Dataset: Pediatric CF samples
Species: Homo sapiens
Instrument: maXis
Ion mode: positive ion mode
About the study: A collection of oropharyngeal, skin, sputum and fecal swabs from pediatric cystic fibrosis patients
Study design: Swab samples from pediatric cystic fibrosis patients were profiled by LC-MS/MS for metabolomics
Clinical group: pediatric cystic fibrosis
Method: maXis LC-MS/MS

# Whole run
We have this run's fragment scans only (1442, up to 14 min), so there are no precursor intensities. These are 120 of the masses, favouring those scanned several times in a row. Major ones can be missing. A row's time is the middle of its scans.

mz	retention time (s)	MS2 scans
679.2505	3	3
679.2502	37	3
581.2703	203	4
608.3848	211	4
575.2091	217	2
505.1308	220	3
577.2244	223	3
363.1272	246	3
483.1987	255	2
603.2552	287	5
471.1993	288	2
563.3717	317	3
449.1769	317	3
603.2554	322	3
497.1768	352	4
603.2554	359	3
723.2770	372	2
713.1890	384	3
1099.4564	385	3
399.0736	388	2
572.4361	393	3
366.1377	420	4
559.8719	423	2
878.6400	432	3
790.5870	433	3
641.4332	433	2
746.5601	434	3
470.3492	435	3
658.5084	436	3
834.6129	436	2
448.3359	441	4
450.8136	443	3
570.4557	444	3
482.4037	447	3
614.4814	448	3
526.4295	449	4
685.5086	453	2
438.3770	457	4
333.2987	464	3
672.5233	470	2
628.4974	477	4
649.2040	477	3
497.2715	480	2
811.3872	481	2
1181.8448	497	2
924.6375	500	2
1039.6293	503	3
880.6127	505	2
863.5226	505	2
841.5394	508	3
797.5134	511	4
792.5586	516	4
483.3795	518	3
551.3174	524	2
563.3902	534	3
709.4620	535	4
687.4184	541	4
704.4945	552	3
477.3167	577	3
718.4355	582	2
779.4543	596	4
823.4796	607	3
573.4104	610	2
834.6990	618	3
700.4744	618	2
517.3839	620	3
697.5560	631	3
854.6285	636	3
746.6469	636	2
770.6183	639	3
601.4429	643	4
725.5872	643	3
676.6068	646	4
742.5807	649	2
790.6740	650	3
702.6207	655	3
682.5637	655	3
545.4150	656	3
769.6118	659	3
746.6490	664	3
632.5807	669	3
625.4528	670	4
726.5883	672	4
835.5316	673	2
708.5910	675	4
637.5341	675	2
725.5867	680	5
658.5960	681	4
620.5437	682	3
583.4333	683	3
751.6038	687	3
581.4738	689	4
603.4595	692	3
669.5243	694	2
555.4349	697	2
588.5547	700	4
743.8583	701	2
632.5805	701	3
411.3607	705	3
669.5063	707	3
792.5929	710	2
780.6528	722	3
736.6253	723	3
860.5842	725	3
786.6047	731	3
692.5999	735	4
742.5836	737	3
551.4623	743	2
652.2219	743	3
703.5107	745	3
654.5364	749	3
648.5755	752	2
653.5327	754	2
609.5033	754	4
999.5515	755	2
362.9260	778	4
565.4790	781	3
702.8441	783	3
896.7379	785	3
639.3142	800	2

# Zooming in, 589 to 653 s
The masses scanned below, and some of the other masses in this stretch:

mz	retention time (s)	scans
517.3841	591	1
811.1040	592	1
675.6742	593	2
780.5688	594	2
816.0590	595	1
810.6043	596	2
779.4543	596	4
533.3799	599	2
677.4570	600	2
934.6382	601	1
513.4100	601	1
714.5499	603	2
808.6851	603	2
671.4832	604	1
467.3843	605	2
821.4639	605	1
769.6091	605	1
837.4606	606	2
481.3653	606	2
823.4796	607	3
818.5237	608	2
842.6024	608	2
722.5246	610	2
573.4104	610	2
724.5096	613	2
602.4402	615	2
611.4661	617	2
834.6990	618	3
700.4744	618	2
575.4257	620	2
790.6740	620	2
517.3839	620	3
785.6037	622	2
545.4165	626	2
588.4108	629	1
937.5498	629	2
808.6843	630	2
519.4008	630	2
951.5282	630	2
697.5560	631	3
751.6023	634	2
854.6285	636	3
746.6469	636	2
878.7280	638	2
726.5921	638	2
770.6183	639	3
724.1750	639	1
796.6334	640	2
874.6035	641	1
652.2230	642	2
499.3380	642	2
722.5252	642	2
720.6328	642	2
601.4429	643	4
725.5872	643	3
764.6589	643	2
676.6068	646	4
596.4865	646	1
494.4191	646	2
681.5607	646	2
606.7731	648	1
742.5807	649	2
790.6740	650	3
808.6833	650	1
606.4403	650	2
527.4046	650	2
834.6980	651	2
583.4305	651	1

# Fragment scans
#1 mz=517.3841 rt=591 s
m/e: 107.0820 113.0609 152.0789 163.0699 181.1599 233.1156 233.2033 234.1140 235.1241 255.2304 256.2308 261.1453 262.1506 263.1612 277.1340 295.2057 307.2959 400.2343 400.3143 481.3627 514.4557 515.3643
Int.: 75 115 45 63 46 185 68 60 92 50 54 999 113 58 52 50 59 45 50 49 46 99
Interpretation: Ion C30H54NaO5+, likely [M+Na]+ of C30H54O5; structure open. A better scan would help confirm this.
Annotated peaks: 233.1156 = C14H17O3+; 255.2304 = C16H31O2+; 261.1453 = C14H22NaO3+; 263.1612 = C14H24NaO3+; 307.2959 = C19H40NaO+

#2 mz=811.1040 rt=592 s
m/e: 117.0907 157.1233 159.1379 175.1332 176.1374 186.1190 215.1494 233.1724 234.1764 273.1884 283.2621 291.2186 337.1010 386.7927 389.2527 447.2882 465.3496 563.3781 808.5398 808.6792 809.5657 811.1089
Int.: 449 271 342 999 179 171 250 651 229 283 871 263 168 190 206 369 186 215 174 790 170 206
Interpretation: Fragments with one fitting formula: 159.1379 C9H19O2+, 117.0907 C6H13O2+.

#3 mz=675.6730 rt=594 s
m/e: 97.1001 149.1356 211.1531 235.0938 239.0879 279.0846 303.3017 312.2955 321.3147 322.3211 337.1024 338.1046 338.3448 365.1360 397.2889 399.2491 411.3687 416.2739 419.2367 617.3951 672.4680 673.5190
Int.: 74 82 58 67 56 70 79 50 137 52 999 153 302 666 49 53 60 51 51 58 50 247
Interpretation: Ion formula C44H87N2O2+; adduct and structure open. A better scan would help confirm this.

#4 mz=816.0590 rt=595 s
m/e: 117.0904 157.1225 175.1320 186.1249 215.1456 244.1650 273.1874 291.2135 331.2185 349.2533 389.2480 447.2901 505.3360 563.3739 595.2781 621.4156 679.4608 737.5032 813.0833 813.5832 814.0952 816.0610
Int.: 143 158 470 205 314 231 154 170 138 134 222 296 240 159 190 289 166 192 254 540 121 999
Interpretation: Fragments with one fitting formula: 157.1225 C9H17O2+.

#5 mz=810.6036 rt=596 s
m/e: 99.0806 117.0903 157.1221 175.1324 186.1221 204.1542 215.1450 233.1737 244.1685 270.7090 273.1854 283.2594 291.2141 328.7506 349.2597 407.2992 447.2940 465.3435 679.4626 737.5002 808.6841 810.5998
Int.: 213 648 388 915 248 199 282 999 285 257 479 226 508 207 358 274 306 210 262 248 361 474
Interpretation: Fragments with one fitting formula: 157.1221 C9H17O2+, 99.0806 C6H11O+.

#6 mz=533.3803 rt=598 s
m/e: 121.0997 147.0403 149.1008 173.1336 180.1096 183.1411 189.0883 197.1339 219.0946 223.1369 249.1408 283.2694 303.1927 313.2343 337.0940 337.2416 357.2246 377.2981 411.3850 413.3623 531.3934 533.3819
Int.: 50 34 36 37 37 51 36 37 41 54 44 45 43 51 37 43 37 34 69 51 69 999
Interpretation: Ion formula probably C30H54NaO6+. Another ion of the same compound would help confirm this.

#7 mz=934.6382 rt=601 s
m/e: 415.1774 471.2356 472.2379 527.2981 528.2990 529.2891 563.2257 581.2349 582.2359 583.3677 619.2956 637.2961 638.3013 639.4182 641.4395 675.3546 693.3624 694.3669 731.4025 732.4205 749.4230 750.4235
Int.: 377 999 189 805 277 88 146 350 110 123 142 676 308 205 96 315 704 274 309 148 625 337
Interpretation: Ion formula probably C56H88NO10+.
Annotated peaks: 415.1774 = C26H25NO4+•; 471.2356 = C27H35O7+; 527.2981 = C31H43O7+; 581.2349 = C32H37O10+; 583.3677 = C31H53NO9+•; 637.2961 = C36H45O10+; 641.4395 = C39H61O7+; 693.3624 = C40H53O10+; 732.4205 = C44H60O9+•; 749.4230 = C44H61O10+

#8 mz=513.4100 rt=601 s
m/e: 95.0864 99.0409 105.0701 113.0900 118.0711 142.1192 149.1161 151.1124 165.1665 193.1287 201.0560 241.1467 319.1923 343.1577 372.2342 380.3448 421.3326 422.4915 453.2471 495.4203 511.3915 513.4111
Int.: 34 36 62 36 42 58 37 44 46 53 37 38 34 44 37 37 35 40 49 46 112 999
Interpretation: Fragments with one fitting formula: 149.1161 C7H17O3+, 105.0701 C8H9+.

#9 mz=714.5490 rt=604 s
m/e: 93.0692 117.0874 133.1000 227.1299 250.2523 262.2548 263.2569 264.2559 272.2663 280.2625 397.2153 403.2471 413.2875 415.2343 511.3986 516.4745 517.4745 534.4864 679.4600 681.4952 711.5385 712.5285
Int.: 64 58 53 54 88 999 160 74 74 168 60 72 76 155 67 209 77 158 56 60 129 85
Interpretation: Ion formula C40H76NO9+; adduct and structure open.

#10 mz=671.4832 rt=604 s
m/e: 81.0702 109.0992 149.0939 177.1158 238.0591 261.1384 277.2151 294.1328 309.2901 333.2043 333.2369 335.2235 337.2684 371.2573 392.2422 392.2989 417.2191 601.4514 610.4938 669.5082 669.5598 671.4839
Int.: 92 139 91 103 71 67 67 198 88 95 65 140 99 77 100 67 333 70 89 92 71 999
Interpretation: Fragments with one fitting formula: 81.0702 C6H9+.

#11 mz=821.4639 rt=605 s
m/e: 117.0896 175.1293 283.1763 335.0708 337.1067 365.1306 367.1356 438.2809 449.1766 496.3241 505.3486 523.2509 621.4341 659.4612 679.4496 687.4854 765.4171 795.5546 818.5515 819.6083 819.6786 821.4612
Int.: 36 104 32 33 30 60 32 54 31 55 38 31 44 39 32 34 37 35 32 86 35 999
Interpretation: Ion formula probably C42H70NaO14+. A better scan would help confirm this.

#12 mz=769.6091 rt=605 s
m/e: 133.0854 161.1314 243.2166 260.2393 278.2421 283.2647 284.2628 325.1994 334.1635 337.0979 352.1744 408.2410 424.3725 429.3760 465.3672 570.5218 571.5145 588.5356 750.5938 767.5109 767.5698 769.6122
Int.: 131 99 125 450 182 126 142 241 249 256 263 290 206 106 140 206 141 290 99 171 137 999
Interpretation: Ion formula probably C43H86NaO9+. Another ion of the same compound would help confirm this.

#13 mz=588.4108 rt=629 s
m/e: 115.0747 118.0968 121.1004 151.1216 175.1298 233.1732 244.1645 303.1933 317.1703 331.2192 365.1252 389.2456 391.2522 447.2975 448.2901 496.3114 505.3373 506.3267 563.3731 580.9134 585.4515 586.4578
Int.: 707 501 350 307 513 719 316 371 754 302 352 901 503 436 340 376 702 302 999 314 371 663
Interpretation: Fragments with one fitting formula: 121.1004 C9H13+, 118.0968 C4H12N3O+.

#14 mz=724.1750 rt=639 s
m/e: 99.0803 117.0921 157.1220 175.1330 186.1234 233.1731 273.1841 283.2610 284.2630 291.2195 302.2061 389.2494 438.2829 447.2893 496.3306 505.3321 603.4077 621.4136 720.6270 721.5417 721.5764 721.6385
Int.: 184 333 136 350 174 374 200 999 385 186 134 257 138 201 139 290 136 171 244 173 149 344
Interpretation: Fragments with one fitting formula: 157.1220 C9H17O2+, 99.0803 C6H11O+.

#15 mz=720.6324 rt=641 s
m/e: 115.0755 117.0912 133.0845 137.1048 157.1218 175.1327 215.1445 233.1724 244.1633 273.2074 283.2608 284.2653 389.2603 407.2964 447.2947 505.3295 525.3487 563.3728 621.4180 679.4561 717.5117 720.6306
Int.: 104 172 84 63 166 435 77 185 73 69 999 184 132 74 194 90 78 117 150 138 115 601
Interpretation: Ion formula probably C41H86NO8+. A better scan would help confirm this.

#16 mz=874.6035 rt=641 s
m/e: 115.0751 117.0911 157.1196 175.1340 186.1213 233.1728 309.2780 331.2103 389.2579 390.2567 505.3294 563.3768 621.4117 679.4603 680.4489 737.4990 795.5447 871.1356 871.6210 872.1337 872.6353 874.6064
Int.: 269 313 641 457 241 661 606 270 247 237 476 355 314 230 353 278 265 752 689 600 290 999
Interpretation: Fragments with one fitting formula: 117.0911 C6H13O2+, 115.0751 C6H11O2+.

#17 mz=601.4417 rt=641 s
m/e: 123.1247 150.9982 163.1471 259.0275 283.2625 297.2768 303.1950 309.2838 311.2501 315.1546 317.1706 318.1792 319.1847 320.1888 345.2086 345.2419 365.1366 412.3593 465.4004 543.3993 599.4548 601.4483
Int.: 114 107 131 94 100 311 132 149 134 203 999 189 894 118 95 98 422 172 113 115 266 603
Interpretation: Ion formula probably C37H61O6+. A better scan would help confirm this. Much of the strong signal is not assigned to this ion.

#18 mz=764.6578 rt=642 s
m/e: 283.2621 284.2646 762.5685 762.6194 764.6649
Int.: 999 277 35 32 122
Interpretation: Tentatively CCCCCCCCCCCCCCCC(=O)OCCOCCOCCOCCOCCOCCOCCOCCCCCCCCCCCCC or a related isomer (C43H86O9, [M+NH4]+).
Annotated peaks: 283.2621 = C18H35O2+; 764.6649 = precursor

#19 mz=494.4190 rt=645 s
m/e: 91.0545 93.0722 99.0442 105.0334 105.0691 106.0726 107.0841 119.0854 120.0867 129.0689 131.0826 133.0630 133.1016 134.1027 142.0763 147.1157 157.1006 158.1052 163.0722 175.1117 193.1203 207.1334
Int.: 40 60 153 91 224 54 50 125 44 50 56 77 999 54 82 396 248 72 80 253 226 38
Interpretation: Ion formula probably C30H56NO4+. A better scan would help confirm this.
Ranked candidates for C30H52O4 [M+NH4]+: MOGROL, CC(CCC(O)C(C)(C)O)C1CCC2(C)C3CC=C4C(CCC(O)C4(C)C)C3(C)C(O)CC12C (0.12); something else (0.88)
Annotated peaks: 99.0442 = C5H7O2+; 105.0334 = C7H5O+; 105.0691 = C8H9+; 119.0854 = C9H11+; 129.0689 = C10H9+; 133.1016 = C10H13+; 147.1157 = C11H15+; 157.1006 = C12H13+; 175.1117 = C12H15O+

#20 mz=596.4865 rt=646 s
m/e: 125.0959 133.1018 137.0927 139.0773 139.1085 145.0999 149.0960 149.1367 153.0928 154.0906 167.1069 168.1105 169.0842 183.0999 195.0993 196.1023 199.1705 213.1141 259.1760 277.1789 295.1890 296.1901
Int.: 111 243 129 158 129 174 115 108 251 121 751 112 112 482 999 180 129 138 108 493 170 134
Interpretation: Ion formula C35H66NO6+; adduct and structure open. A better scan would help confirm this.

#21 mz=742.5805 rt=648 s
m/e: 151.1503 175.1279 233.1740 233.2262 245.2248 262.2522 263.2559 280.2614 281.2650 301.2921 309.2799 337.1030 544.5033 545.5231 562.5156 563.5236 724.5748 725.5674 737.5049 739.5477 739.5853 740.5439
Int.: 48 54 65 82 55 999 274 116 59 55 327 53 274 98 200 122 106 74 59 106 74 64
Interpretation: Tentatively the lipid HexCer 36:2;O3 (C42H79NO9, [M+H]+). A better scan would help confirm this.
Annotated peaks: 233.1740 = C12H25O4+; 233.2262 = C17H29+; 245.2248 = C18H29+; 262.2522 = C18H32N+; 280.2614 = C18H34NO+; 562.5156 = C36H68NO3+

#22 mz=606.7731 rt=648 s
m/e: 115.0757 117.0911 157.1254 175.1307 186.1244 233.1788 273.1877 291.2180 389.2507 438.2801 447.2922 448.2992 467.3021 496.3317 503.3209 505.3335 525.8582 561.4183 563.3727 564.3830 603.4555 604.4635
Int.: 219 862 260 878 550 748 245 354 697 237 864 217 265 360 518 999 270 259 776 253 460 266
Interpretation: Fragments with one fitting formula: 117.0911 C6H13O2+, 115.0757 C6H11O2+.

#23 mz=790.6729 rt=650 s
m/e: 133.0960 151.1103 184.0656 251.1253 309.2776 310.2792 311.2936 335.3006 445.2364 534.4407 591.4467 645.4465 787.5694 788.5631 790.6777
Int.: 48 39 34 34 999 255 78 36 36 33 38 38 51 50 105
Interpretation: Ion formula probably C45H92NO9+.
Ranked candidates for C45H88O9 [M+NH4]+: CCCCCCCCC=CCCCCCCCC(=O)OCCOCCOCCOCCOCCOCCOCCOCCCCCCCCCCCCC (in silico) (0.13); something else (0.87)
Annotated peaks: 309.2776 = C20H37O2+; 311.2936 = C20H39O2+; 790.6777 = precursor

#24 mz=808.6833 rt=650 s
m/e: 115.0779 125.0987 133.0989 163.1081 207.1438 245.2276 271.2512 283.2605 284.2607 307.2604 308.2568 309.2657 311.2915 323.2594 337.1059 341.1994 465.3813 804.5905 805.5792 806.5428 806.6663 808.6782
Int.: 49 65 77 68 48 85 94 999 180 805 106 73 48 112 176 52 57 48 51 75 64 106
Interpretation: Ion formula probably C45H94NO10+. A better scan would help confirm this.

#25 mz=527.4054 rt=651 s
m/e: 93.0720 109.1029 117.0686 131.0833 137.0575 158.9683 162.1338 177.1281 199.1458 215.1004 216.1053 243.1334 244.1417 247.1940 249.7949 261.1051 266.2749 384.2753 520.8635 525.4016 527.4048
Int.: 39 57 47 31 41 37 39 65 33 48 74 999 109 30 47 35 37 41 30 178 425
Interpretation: Ion formula probably C32H56NaO4+. Another ion of the same compound would help confirm this.

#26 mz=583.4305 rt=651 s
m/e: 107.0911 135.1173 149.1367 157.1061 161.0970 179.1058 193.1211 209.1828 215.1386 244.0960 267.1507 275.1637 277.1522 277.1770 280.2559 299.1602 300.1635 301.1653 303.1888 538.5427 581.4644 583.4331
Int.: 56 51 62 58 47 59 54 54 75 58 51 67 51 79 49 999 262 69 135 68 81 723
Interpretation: Ion formula probably C37H59O5+. A better scan would help confirm this. Much of the strong signal is not assigned to this ion.

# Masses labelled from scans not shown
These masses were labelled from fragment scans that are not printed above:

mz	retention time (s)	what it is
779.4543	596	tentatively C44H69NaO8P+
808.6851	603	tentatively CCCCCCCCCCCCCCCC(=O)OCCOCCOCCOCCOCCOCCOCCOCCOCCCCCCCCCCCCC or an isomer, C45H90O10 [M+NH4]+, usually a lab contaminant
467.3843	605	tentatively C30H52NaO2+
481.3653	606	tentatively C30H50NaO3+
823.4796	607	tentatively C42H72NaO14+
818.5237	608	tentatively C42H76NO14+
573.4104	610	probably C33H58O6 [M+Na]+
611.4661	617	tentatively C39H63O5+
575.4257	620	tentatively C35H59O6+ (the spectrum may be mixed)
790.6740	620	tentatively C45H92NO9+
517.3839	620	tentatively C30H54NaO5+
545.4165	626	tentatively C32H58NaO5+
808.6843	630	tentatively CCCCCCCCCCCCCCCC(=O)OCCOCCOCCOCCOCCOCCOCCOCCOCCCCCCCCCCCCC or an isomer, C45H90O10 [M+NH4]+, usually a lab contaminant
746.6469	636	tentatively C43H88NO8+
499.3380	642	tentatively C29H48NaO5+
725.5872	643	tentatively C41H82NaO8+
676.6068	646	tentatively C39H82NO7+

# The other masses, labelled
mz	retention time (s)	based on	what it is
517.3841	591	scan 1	probably C30H54O5 [M+Na]+
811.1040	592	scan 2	not assigned
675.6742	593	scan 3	probably C44H87N2O2+
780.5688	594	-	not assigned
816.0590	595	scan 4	not assigned
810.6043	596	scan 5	not assigned
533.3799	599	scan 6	tentatively C30H54NaO6+
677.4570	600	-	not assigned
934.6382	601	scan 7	tentatively C56H88NO10+
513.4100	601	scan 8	not assigned
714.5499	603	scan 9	probably C40H76NO9+
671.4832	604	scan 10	not assigned
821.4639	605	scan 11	tentatively C42H70NaO14+
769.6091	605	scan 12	tentatively C43H86NaO9+
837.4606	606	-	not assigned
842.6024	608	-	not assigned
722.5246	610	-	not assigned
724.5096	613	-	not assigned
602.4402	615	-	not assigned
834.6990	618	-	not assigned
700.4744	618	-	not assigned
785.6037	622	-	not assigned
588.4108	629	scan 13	not assigned
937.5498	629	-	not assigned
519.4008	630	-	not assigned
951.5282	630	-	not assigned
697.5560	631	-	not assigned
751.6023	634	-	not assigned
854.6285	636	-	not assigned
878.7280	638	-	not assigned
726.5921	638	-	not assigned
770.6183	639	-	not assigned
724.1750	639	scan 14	not assigned
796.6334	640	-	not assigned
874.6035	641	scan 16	not assigned
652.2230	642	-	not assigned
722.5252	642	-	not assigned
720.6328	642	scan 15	tentatively C41H86NO8+
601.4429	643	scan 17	tentatively C37H61O6+ (the spectrum may be mixed)
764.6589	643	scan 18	tentatively CCCCCCCCCCCCCCCC(=O)OCCOCCOCCOCCOCCOCCOCCOCCCCCCCCCCCCC or an isomer, C43H86O9 [M+NH4]+, usually a lab contaminant
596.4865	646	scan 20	probably C35H66NO6+
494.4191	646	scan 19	tentatively C30H56NO4+
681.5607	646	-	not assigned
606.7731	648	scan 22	not assigned
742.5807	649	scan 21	tentatively HexCer 36:2;O3, C42H79NO9 [M+H]+
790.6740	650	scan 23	tentatively C45H92NO9+
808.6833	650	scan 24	tentatively C45H94NO10+
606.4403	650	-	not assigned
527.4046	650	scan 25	tentatively C32H56NaO4+
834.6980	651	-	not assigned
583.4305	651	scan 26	tentatively C37H59O5+ (the spectrum may be mixed)